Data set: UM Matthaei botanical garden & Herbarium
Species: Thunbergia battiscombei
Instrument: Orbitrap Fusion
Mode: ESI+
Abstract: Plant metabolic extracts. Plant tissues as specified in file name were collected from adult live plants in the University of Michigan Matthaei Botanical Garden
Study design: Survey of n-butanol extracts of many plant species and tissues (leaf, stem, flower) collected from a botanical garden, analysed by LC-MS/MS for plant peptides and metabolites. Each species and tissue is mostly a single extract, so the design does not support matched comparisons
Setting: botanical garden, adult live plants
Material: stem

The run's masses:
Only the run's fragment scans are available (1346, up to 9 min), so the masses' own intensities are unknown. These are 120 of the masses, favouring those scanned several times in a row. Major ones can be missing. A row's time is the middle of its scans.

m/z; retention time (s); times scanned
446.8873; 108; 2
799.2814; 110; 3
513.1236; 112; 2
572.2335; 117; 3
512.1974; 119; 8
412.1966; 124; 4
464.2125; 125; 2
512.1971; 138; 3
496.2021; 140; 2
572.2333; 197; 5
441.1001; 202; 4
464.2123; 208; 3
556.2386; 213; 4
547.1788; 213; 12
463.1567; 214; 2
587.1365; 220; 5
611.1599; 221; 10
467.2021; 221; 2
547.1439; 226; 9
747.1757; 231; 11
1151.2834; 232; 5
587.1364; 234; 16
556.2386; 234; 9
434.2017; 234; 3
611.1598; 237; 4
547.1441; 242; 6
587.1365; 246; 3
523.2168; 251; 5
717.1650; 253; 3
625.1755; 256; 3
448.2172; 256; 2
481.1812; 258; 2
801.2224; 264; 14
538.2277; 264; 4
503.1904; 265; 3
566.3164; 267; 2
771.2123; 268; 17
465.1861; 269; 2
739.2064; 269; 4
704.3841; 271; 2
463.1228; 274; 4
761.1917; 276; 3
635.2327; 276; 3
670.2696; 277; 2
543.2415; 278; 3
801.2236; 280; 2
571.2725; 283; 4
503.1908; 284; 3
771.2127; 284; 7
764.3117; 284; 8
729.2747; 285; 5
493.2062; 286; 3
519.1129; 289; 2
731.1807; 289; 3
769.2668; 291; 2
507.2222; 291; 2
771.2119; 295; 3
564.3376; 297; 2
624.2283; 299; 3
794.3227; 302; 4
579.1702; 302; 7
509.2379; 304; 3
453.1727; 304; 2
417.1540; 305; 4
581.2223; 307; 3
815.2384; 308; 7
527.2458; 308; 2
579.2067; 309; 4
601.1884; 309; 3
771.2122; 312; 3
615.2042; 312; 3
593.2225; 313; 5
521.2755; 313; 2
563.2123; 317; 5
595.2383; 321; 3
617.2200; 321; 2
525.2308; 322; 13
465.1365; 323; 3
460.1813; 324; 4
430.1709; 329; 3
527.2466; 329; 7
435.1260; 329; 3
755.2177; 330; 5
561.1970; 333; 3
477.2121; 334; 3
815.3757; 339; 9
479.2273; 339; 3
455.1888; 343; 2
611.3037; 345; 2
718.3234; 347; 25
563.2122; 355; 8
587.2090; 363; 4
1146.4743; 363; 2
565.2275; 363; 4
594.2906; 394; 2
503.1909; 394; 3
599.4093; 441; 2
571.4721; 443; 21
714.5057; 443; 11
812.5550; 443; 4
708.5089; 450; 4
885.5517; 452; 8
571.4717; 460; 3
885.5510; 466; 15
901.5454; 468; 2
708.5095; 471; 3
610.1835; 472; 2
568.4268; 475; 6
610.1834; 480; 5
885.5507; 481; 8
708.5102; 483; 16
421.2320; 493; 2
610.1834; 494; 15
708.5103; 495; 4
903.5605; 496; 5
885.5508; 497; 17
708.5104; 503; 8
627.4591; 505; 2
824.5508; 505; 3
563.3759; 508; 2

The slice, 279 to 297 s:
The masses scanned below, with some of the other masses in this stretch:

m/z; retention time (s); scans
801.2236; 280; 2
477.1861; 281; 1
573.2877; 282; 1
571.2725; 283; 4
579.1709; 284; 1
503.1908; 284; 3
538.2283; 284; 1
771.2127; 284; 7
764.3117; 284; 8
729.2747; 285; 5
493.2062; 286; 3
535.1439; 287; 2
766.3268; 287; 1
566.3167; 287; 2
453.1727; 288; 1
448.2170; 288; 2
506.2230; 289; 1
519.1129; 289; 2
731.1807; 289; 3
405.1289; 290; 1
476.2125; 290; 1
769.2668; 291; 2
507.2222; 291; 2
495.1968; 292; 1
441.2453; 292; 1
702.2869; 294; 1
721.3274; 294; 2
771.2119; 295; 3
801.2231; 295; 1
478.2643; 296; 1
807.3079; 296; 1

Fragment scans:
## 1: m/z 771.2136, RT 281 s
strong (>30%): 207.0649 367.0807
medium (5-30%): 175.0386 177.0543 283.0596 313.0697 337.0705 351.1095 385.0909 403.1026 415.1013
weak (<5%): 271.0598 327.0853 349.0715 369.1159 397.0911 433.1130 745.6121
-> The ion is C37H39O18+. (p = 1.00).
Peaks: 403.1026 C20H19O9+; 367.0807 C20H15O7+; 337.0705 C19H13O6+; 283.0596 C16H11O5+; 207.0649 C11H11O4+; 177.0543 C10H9O3+; 175.0386 C10H7O3+

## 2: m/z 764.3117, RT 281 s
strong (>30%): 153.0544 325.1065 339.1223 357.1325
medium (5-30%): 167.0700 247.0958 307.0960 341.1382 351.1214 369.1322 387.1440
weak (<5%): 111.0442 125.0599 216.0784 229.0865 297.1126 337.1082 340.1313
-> C37H50NO16+; most likely C37H46O16 as [M+NH4]+. No structure assigned. (p = 0.98).
Peaks: 387.1440 C21H23O7+; 341.1382 C20H21O5+; 339.1223 C20H19O5+; 325.1065 C19H17O5+; 307.0960 C19H15O4+; 297.1126 C18H17O4+; 247.0958 C14H15O4+; 167.0700 C9H11O3+; 153.0544 C8H9O3+
Possible structures for C37H46O16 [M+NH4]+ (probability): 0.13 COc1cc(C(O)C(CO)Oc2c(OC)cc(C3Oc4c(OC)cc(C=CCO)cc4C3COC3OC(CO)C(O)C(O)C3O)cc2OC)ccc1O; 0.03 COc1cc(C(O)C(CO)Oc2c(OC)cc(C3Oc4c(OC)cc(C=CCO)cc4C3CO)cc2OC)ccc1OC1OC(CO)C(O)C(O)C1O (in silico); 0.84 other

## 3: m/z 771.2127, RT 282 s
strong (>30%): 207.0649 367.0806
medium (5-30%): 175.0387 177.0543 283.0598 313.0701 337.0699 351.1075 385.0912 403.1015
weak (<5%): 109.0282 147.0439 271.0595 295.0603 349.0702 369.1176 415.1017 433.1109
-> The ion is C37H39O18+. (p = 1.00). Likely class: Flavonoids.
Peaks: 385.0912 C20H17O8+; 369.1176 C17H21O9+; 367.0806 C20H15O7+; 351.1075 C17H19O8+; 313.0701 C17H13O6+; 283.0598 C16H11O5+; 207.0649 C11H11O4+; 177.0543 C10H9O3+; 175.0387 C10H7O3+

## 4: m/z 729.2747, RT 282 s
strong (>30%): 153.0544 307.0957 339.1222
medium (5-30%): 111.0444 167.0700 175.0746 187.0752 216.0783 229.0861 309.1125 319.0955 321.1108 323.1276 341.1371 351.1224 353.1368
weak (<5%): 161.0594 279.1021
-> Elutes with scan 2, and together they fit one molecule, C37H46O16, as [M+NH4]+ there and [M+H-H2O]+ here. So this ion is probably C37H45O15+.
Peaks: 351.1224 C21H19O5+; 339.1222 C20H19O5+; 323.1276 C20H19O4+; 309.1125 C19H17O4+; 279.1021 C18H15O3+; 229.0861 C14H13O3+; 187.0752 C12H11O2+; 175.0746 C11H11O2+; 167.0700 C9H11O3+; 161.0594 C10H9O2+; 153.0544 C8H9O3+; 111.0444 C6H7O2+

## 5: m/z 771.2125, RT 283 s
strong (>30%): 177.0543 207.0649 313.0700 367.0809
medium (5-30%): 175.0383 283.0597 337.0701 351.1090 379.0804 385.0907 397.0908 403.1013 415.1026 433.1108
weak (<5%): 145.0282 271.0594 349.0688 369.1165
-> The ion is C37H39O18+. (p = 1.00). Likely class: Flavonoids.
Peaks: 415.1026 C21H19O9+; 367.0809 C20H15O7+; 337.0701 C19H13O6+; 313.0700 C17H13O6+; 283.0597 C16H11O5+; 207.0649 C11H11O4+; 177.0543 C10H9O3+; 175.0383 C10H7O3+

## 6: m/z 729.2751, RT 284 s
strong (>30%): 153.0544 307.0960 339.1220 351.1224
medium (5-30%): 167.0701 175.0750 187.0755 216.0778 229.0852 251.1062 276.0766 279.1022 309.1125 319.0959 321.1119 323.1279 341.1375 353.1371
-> Elutes with scan 2, and the two masses fit one molecule, C37H46O16, as [M+NH4]+ there and [M+H-H2O]+ here. The ion is then C37H45O15+.
Peaks: 351.1224 C21H19O5+; 339.1220 C20H19O5+; 323.1279 C20H19O4+; 321.1119 C20H17O4+; 319.0959 C20H15O4+; 309.1125 C19H17O4+; 307.0960 C19H15O4+; 279.1022 C18H15O3+; 251.1062 C17H15O2+; 229.0852 C14H13O3+; 187.0755 C12H11O2+; 175.0750 C11H11O2+; 167.0701 C9H11O3+; 153.0544 C8H9O3+

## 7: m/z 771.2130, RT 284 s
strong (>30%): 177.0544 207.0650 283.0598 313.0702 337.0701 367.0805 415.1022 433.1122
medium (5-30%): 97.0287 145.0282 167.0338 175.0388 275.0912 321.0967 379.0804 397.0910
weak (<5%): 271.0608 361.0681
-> The ion is C37H39O18+. (p = 1.00).
Peaks: 433.1122 C21H21O10+; 415.1022 C21H19O9+; 367.0805 C20H15O7+; 337.0701 C19H13O6+; 321.0967 C16H17O7+; 313.0702 C17H13O6+; 283.0598 C16H11O5+; 275.0912 C15H15O5+; 271.0608 C15H11O5+; 207.0650 C11H11O4+; 177.0544 C10H9O3+; 175.0388 C10H7O3+; 167.0338 C8H7O4+; 145.0282 C9H5O2+; 97.0287 C5H5O2+

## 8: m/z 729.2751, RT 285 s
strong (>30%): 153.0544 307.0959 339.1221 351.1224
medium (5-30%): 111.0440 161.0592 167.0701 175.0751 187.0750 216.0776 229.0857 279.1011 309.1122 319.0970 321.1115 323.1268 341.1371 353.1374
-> Comes out with scan 2, and the two masses fit one molecule, C37H46O16, as [M+NH4]+ there and [M+H-H2O]+ here. That would make the ion C37H45O15+.
Peaks: 351.1224 C21H19O5+; 339.1221 C20H19O5+; 321.1115 C20H17O4+; 319.0970 C20H15O4+; 309.1122 C19H17O4+; 307.0959 C19H15O4+; 279.1011 C18H15O3+; 229.0857 C14H13O3+; 187.0750 C12H11O2+; 175.0751 C11H11O2+; 167.0701 C9H11O3+; 161.0592 C10H9O2+; 153.0544 C8H9O3+; 111.0440 C6H7O2+

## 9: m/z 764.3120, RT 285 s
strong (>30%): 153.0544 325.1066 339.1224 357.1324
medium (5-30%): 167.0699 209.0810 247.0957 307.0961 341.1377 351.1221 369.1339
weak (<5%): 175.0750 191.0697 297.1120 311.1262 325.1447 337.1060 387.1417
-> C37H50NO16+; most likely C37H46O16 as [M+NH4]+. No structure assigned. (p = 0.97).
Peaks: 369.1339 C21H21O6+; 351.1221 C21H19O5+; 339.1224 C20H19O5+; 325.1447 C20H21O4+; 325.1066 C19H17O5+; 307.0961 C19H15O4+; 297.1120 C18H17O4+; 209.0810 C11H13O4+; 191.0697 C11H11O3+; 175.0750 C11H11O2+; 167.0699 C9H11O3+; 153.0544 C8H9O3+
Possible structures for C37H46O16 [M+NH4]+ (probability): 0.12 COc1cc(C(O)C(CO)Oc2c(OC)cc(C3Oc4c(OC)cc(C=CCO)cc4C3COC3OC(CO)C(O)C(O)C3O)cc2OC)ccc1O; 0.03 COc1cc(C(O)C(CO)Oc2c(OC)cc(C3Oc4c(OC)cc(C=CCO)cc4C3CO)cc2OC)ccc1OC1OC(CO)C(O)C(O)C1O (in silico); 0.85 other

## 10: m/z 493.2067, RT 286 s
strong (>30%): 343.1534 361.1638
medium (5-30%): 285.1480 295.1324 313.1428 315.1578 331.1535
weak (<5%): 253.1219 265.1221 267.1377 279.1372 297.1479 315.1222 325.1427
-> C25H33O10+; most likely C25H32O10 as [M+H]+. No structure assigned.

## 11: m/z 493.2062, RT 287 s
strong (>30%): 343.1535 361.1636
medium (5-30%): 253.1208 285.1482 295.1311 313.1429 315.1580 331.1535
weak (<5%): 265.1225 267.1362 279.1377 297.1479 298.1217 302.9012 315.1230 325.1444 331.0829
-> C25H33O10+; most likely C25H32O10 as [M+H]+. No structure assigned.

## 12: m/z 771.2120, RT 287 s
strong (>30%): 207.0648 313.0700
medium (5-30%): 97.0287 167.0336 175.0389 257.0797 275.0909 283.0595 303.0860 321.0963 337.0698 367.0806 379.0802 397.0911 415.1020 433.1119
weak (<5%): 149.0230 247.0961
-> The ion is C37H39O18+. (p = 1.00).
Peaks: 415.1020 C21H19O9+; 397.0911 C21H17O8+; 367.0806 C20H15O7+; 321.0963 C16H17O7+; 303.0860 C16H15O6+; 283.0595 C16H11O5+; 275.0909 C15H15O5+; 247.0961 C14H15O4+; 207.0648 C11H11O4+; 175.0389 C10H7O3+; 167.0336 C8H7O4+; 149.0230 C8H5O3+; 97.0287 C5H5O2+

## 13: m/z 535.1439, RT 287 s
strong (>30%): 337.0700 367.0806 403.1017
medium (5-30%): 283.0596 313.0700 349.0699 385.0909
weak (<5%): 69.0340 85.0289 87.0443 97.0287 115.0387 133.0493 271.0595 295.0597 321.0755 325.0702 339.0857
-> C25H27O13+; most likely C25H26O13 as [M+H]+. No structure assigned. (p = 1.00).
Peaks: 403.1017 C20H19O9+; 367.0806 C20H15O7+; 313.0700 C17H13O6+; 283.0596 C16H11O5+; 115.0387 C5H7O3+

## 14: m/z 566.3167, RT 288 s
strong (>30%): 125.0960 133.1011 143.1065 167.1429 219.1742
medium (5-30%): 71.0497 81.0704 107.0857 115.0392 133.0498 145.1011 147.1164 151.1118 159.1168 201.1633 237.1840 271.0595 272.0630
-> C26H48NO12+; most likely C26H44O12 as [M+NH4]+. No structure assigned. (p = 0.98).
Peaks: 271.0595 C15H11O5+; 219.1742 C15H23O+; 201.1633 C15H21+; 167.1429 C11H19O+; 159.1168 C12H15+; 151.1118 C10H15O+; 147.1164 C11H15+; 145.1011 C11H13+; 143.1065 C8H15O2+; 133.1011 C10H13+; 133.0498 C5H9O4+; 125.0960 C8H13O+; 115.0392 C5H7O3+; 107.0857 C8H11+; 81.0704 C6H9+; 71.0497 C4H7O+

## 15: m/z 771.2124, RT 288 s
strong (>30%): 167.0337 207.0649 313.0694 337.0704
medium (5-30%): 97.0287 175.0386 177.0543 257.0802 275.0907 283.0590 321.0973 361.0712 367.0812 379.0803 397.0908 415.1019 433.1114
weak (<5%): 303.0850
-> The ion is C37H39O18+. (p = 1.00).
Peaks: 415.1019 C21H19O9+; 367.0812 C20H15O7+; 361.0712 C21H13O6+; 337.0704 C19H13O6+; 321.0973 C16H17O7+; 257.0802 C15H13O4+; 207.0649 C11H11O4+; 177.0543 C10H9O3+; 175.0386 C10H7O3+; 167.0337 C8H7O4+; 97.0287 C5H5O2+

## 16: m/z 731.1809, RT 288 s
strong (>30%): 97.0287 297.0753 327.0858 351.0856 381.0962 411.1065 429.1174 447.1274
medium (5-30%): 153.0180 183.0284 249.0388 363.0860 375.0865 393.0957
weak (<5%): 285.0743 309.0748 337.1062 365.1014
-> C34H35O18+; most likely C34H34O18 as [M+H]+. No structure assigned. (p = 0.98).
Peaks: 429.1174 C22H21O9+; 381.0962 C21H17O7+; 375.0865 C22H15O6+; 363.0860 C21H15O6+; 327.0858 C18H15O6+; 297.0753 C17H13O5+; 249.0388 C12H9O6+; 183.0284 C8H7O5+; 153.0180 C7H5O4+; 97.0287 C5H5O2+

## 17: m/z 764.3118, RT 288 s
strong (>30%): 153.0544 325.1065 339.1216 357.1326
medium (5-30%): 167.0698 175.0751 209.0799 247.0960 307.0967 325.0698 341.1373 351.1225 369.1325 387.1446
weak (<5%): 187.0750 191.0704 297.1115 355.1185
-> [M+NH4]+ of C37H46O16; a weak lead is COc1cc(C(O)C(CO)Oc2c(OC)cc(C3Oc4c(OC)cc(C=CCO)cc4C3COC3OC(CO)C(O)C(O)C3O)cc2OC)ccc1O or something close to it. (p = 0.50). Likely class: 2-arylbenzofuran flavonoids.
Peaks: 387.1446 C21H23O7+; 369.1325 C21H21O6+; 357.1326 C20H21O6+; 351.1225 C21H19O5+; 325.1065 C19H17O5+; 307.0967 C19H15O4+; 297.1115 C18H17O4+; 247.0960 C14H15O4+; 187.0750 C12H11O2+; 175.0751 C11H11O2+; 167.0698 C9H11O3+; 153.0544 C8H9O3+
Possible structures for C37H46O16 [M+NH4]+ (probability): 0.13 COc1cc(C(O)C(CO)Oc2c(OC)cc(C3Oc4c(OC)cc(C=CCO)cc4C3COC3OC(CO)C(O)C(O)C3O)cc2OC)ccc1O; 0.03 COc1cc(C(O)C(CO)Oc2c(OC)cc(C3Oc4c(OC)cc(C=CCO)cc4C3CO)cc2OC)ccc1OC1OC(CO)C(O)C(O)C1O (in silico); 0.84 other

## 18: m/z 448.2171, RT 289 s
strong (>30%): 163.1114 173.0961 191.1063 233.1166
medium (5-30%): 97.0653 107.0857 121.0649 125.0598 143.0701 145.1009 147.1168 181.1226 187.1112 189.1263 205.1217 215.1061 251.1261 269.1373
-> C20H34NO10+; most likely C20H30O10 as [M+NH4]+. No structure assigned. (p = 0.97).
Peaks: 233.1166 C14H17O3+; 215.1061 C14H15O2+; 205.1217 C13H17O2+; 191.1063 C12H15O2+; 187.1112 C13H15O+; 181.1226 C11H17O2+; 173.0961 C12H13O+; 163.1114 C11H15O+; 147.1168 C11H15+; 145.1009 C11H13+; 143.0701 C7H11O3+; 125.0598 C7H9O2+; 121.0649 C8H9O+; 107.0857 C8H11+; 97.0653 C6H9O+
Possible structures for C20H30O10 [M+NH4]+ (probability): 0.41 CC(C=CC(=O)O)=CC=CCC(OC1OC(CO)C(O)C(O)C1O)C(C)CC(=O)O; 0.59 other

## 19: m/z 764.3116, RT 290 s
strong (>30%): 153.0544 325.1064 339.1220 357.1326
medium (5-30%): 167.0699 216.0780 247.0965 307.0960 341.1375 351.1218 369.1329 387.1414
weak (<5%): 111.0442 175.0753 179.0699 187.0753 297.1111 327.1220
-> [M+NH4]+ of C37H46O16; a weak lead is COc1cc(C(O)C(CO)Oc2c(OC)cc(C3Oc4c(OC)cc(C=CCO)cc4C3COC3OC(CO)C(O)C(O)C3O)cc2OC)ccc1O or something close to it. (p = 0.50). Likely class: 2-arylbenzofuran flavonoids.
Peaks: 369.1329 C21H21O6+; 357.1326 C20H21O6+; 339.1220 C20H19O5+; 325.1064 C19H17O5+; 307.0960 C19H15O4+; 247.0965 C14H15O4+; 167.0699 C9H11O3+; 153.0544 C8H9O3+
Possible structures for C37H46O16 [M+NH4]+ (probability): 0.13 COc1cc(C(O)C(CO)Oc2c(OC)cc(C3Oc4c(OC)cc(C=CCO)cc4C3COC3OC(CO)C(O)C(O)C3O)cc2OC)ccc1O; 0.03 COc1cc(C(O)C(CO)Oc2c(OC)cc(C3Oc4c(OC)cc(C=CCO)cc4C3CO)cc2OC)ccc1OC1OC(CO)C(O)C(O)C1O (in silico); 0.84 other

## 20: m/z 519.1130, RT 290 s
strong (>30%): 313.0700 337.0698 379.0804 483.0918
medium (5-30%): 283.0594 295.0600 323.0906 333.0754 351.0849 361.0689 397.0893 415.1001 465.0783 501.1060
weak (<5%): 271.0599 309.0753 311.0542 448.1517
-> C24H23O13+; most likely C24H22O13 as [M+H]+. No structure assigned.

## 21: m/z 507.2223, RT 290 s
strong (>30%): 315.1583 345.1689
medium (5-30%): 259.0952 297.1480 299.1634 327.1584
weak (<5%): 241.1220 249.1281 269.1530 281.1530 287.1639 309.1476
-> C26H35O10+; most likely C26H34O10 as [M+H]+. No structure assigned.

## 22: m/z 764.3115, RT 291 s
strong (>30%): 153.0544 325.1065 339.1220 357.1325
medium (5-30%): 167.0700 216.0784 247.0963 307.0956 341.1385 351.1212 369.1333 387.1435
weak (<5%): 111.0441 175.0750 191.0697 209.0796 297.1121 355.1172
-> [M+NH4]+ of C37H46O16; a weak lead is COc1cc(C(O)C(CO)Oc2c(OC)cc(C3Oc4c(OC)cc(C=CCO)cc4C3COC3OC(CO)C(O)C(O)C3O)cc2OC)ccc1O or something close to it. (p = 0.50).
Peaks: 387.1435 C21H23O7+; 369.1333 C21H21O6+; 341.1385 C20H21O5+; 325.1065 C19H17O5+; 297.1121 C18H17O4+; 247.0963 C14H15O4+; 191.0697 C11H11O3+; 167.0700 C9H11O3+; 153.0544 C8H9O3+
Possible structures for C37H46O16 [M+NH4]+ (probability): 0.13 COc1cc(C(O)C(CO)Oc2c(OC)cc(C3Oc4c(OC)cc(C=CCO)cc4C3COC3OC(CO)C(O)C(O)C3O)cc2OC)ccc1O; 0.03 COc1cc(C(O)C(CO)Oc2c(OC)cc(C3Oc4c(OC)cc(C=CCO)cc4C3CO)cc2OC)ccc1OC1OC(CO)C(O)C(O)C1O (in silico); 0.84 other

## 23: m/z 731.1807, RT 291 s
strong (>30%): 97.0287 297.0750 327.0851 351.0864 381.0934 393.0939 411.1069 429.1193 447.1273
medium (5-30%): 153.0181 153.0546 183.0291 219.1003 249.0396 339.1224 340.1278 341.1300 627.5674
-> C34H35O18+; most likely C34H34O18 as [M+H]+. No structure assigned. (p = 0.98).
Peaks: 429.1193 C22H21O9+; 411.1069 C22H19O8+; 351.0864 C20H15O6+; 339.1224 C20H19O5+; 249.0396 C12H9O6+; 183.0291 C8H7O5+; 153.0546 C8H9O3+; 153.0181 C7H5O4+; 97.0287 C5H5O2+

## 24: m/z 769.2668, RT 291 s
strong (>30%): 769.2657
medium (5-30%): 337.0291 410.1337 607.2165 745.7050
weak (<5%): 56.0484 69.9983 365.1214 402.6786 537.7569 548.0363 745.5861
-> [M+Na]+ of C37H46O16; a weak lead is COc1cc(C2OC(c3cc(OC)c(OC(CO)C(O)c4ccc(OC5OC(CO)C(O)C(O)C5O)c(OC)c4)c(OC)c3)C3COCC23)ccc1O or something close to it. This scan alone may not settle the call. (p = 0.51).
Peaks: 769.2657 precursor; 607.2165 C31H36NaO11+; 410.1337 C21H23NaO7+•; 365.1214 C16H22NaO8+

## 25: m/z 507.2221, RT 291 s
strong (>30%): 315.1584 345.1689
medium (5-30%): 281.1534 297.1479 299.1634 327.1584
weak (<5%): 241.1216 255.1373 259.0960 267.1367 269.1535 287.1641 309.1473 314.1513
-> C26H35O10+; most likely C26H34O10 as [M+H]+. No structure assigned.

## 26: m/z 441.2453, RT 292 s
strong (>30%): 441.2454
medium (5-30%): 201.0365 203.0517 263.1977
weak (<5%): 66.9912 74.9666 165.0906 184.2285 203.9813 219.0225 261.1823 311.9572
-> C21H38NaO8+; most likely C21H38O8 as [M+Na]+. No structure assigned. (p = 0.97).
Peaks: 441.2454 precursor; 263.1977 C15H28NaO2+; 261.1823 C15H26NaO2+; 201.0365 C6H10NaO6+; 165.0906 C10H13O2+

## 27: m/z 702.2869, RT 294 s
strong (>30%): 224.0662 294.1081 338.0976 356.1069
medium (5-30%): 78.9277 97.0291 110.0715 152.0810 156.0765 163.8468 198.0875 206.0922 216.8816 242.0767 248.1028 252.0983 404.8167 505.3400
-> Tentative composition C32H46NO16+. The selected precursor is its M+2 isotope peak.

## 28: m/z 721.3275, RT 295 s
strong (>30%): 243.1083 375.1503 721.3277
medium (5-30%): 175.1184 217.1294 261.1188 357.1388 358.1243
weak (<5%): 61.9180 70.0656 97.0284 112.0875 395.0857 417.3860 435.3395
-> Tentative composition C36H50NO14+. The selected precursor is its M+1 isotope peak. (p = 0.57)

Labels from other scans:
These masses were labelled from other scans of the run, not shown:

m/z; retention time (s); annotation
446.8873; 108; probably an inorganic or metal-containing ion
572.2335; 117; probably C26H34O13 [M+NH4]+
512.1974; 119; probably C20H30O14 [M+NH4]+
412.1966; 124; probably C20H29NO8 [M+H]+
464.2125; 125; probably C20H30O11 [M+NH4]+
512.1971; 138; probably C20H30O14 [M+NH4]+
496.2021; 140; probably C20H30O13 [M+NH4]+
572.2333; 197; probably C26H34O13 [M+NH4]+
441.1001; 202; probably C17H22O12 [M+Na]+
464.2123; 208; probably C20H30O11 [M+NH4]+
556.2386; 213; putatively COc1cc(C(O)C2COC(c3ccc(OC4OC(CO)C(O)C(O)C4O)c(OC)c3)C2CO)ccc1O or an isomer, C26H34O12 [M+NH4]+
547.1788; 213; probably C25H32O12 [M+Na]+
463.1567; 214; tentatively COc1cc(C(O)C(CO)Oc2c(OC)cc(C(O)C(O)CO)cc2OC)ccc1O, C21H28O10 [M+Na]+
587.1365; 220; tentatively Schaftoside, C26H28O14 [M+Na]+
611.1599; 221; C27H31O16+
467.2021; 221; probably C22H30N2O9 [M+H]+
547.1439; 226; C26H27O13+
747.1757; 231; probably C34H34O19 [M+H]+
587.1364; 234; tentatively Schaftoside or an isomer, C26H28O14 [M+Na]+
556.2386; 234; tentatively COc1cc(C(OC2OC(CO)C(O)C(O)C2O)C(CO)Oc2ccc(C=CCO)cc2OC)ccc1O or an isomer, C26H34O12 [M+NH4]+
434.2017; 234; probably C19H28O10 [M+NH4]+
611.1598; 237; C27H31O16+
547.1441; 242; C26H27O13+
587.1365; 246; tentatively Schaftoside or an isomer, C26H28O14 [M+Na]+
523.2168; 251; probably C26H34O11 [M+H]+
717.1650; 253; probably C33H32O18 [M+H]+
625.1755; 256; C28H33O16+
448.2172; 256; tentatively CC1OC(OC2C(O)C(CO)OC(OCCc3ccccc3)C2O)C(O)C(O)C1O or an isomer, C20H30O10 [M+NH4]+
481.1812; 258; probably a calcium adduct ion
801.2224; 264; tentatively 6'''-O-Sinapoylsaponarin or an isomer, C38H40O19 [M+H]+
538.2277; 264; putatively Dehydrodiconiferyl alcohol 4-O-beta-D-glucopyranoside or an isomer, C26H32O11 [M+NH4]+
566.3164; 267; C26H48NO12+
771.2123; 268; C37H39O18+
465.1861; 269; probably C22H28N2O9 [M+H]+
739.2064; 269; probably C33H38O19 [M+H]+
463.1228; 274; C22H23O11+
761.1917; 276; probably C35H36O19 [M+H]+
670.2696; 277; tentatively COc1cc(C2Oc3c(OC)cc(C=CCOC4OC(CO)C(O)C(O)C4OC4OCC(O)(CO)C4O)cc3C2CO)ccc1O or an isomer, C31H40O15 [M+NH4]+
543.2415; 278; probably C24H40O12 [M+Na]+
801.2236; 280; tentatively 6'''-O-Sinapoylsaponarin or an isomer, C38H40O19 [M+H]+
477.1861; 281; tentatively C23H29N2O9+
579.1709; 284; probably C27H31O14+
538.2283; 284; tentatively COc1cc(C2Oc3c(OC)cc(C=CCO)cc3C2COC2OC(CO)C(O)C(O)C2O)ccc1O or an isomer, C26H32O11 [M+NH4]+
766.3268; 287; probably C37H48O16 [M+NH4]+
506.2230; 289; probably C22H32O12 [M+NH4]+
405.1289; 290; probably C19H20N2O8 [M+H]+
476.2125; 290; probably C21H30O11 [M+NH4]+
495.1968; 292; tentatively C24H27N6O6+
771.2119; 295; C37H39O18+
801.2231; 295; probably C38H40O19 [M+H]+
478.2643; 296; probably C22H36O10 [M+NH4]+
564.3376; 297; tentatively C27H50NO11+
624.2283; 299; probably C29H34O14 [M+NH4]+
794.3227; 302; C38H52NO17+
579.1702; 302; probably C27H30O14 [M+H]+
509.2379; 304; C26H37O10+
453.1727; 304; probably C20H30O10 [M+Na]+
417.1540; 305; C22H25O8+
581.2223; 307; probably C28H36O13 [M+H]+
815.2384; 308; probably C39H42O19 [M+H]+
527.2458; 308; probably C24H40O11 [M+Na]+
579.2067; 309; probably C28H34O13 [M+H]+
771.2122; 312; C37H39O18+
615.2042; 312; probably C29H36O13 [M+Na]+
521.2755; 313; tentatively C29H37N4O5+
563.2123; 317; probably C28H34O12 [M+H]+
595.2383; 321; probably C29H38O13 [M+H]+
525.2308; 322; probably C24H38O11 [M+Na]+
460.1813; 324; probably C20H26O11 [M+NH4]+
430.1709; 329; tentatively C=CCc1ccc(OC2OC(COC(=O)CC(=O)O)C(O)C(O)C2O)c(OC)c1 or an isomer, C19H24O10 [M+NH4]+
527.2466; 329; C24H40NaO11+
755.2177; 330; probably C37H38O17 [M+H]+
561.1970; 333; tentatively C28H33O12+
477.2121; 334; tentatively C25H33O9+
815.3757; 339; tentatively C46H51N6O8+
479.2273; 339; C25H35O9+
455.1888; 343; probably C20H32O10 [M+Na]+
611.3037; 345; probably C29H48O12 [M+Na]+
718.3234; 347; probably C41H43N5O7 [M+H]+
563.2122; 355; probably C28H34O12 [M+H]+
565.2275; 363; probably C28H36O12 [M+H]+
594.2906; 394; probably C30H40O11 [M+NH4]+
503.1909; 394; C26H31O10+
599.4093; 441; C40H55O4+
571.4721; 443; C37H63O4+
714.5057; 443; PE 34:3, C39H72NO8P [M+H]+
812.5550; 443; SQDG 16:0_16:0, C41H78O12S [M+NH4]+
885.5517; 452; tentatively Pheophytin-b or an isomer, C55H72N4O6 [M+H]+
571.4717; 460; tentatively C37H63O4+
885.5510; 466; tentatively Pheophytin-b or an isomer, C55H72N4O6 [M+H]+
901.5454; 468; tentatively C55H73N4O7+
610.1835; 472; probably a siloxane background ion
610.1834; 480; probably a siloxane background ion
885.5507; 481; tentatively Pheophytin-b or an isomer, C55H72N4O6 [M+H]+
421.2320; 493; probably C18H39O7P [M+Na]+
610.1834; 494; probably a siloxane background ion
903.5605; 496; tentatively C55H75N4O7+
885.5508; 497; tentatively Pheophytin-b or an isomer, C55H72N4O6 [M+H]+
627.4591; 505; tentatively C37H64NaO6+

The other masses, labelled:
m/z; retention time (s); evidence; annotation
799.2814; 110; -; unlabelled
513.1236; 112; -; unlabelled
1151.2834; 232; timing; probably [2M+Na]+ of the molecule that gives 587.1364 (tentatively Schaftoside or an isomer)
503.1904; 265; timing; probably [M+H-H2O]+ of the molecule that gives 538.2277 (C26H32O11)
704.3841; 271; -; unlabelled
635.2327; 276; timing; probably [M+H-H2O]+ of the molecule that gives 670.2696 (C31H40O15)
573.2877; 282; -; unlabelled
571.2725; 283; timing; probably [M+Na]+ of the molecule that gives 566.3167 (C26H44O12)
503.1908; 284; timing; probably [M+H-H2O]+ of the molecule that gives 538.2283 (C26H32O11)
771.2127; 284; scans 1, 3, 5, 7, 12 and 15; C37H39O18+
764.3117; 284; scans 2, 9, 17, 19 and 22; tentatively COc1cc(C(O)C(CO)Oc2c(OC)cc(C3Oc4c(OC)cc(C=CCO)cc4C3COC3OC(CO)C(O)C(O)C3O)cc2OC)ccc1O or an isomer, C37H46O16 [M+NH4]+
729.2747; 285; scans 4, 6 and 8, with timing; probably [M+H-H2O]+ of the molecule that gives 764.3117 (C37H46O16)
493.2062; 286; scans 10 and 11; probably C25H32O10 [M+H]+
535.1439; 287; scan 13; probably C25H26O13 [M+H]+
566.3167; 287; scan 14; probably C26H44O12 [M+NH4]+
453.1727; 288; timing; probably [M+Na]+ of the molecule that gives 448.2170 (C20H30O10)
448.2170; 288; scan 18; probably C20H30O10 [M+NH4]+
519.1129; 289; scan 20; probably C24H22O13 [M+H]+
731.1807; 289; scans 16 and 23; probably C34H34O18 [M+H]+
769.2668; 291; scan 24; tentatively COc1cc(C2OC(c3cc(OC)c(OC(CO)C(O)c4ccc(OC5OC(CO)C(O)C(O)C5O)c(OC)c4)c(OC)c3)C3COCC23)ccc1O or an isomer, C37H46O16 [M+Na]+
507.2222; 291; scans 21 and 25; probably C26H34O10 [M+H]+
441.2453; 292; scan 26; probably C21H38O8 [M+Na]+
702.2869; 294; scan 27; perhaps an isotope peak of C32H46NO16+
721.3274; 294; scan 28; perhaps an isotope peak of C36H50NO14+
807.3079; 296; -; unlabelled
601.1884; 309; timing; probably [M+Na]+ of the molecule that gives 579.2067 (C28H34O13)
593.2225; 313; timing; probably [M+H]+ of the molecule that gives 615.2042 (C29H36O13)
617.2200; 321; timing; probably [M+Na]+ of the molecule that gives 595.2383 (C29H38O13)
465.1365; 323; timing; probably [M+Na]+ of the molecule that gives 460.1813 (C20H26O11)
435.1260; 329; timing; probably [M+Na]+ of the molecule that gives 430.1709 (C19H24O10)
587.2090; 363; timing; probably [M+Na]+ of the molecule that gives 565.2275 (C28H36O12)
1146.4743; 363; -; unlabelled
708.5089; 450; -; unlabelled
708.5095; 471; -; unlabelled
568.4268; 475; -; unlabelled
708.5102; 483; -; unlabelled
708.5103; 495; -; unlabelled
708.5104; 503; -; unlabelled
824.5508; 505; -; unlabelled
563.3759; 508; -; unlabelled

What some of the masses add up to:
- At 234 s, 2 masses probably come from one molecule, tentatively Schaftoside or an isomer (C26H28O14): 587.1364 [M+Na]+ and 1151.2834 [2M+Na]+.
- At 264 s, 2 masses probably come from one molecule, putatively Dehydrodiconiferyl alcohol 4-O-beta-D-glucopyranoside or an isomer (C26H32O11): 538.2277 [M+NH4]+ and 503.1904 [M+H-H2O]+.
- At 277 s, 2 masses probably come from one molecule, tentatively COc1cc(C2Oc3c(OC)cc(C=CCOC4OC(CO)C(O)C(O)C4OC4OCC(O)(CO)C4O)cc3C2CO)ccc1O or an isomer (C31H40O15): 670.2696 [M+NH4]+ and 635.2327 [M+H-H2O]+.
- At 284 s, 2 masses probably come from one molecule, tentatively COc1cc(C2Oc3c(OC)cc(C=CCO)cc3C2COC2OC(CO)C(O)C(O)C2O)ccc1O or an isomer (C26H32O11): 538.2283 [M+NH4]+ and 503.1908 [M+H-H2O]+.
- At 284 s, 2 masses probably come from one molecule, tentatively COc1cc(C(O)C(CO)Oc2c(OC)cc(C3Oc4c(OC)cc(C=CCO)cc4C3COC3OC(CO)C(O)C(O)C3O)cc2OC)ccc1O or an isomer (C37H46O16): 764.3117 [M+NH4]+ and 729.2747 [M+H-H2O]+.
- At 287 s, 2 masses probably come from one molecule, C26H44O12: 566.3167 [M+NH4]+ and 571.2725 [M+Na]+.
- At 288 s, 2 masses probably come from one molecule, C20H30O10: 448.2170 [M+NH4]+ and 453.1727 [M+Na]+.
- At 309 s, 2 masses probably come from one molecule, C28H34O13: 579.2067 [M+H]+ and 601.1884 [M+Na]+.
- At 312 s, 2 masses probably come from one molecule, C29H36O13: 615.2042 [M+Na]+ and 593.2225 [M+H]+.
- At 321 s, 2 masses probably come from one molecule, C29H38O13: 595.2383 [M+H]+ and 617.2200 [M+Na]+.
- At 324 s, 2 masses probably come from one molecule, C20H26O11: 460.1813 [M+NH4]+ and 465.1365 [M+Na]+.
- At 329 s, 2 masses probably come from one molecule, tentatively C=CCc1ccc(OC2OC(COC(=O)CC(=O)O)C(O)C(O)C2O)c(OC)c1 or an isomer (C19H24O10): 430.1709 [M+NH4]+ and 435.1260 [M+Na]+.
- At 363 s, 2 masses probably come from one molecule, C28H36O12: 565.2275 [M+H]+ and 587.2090 [M+Na]+.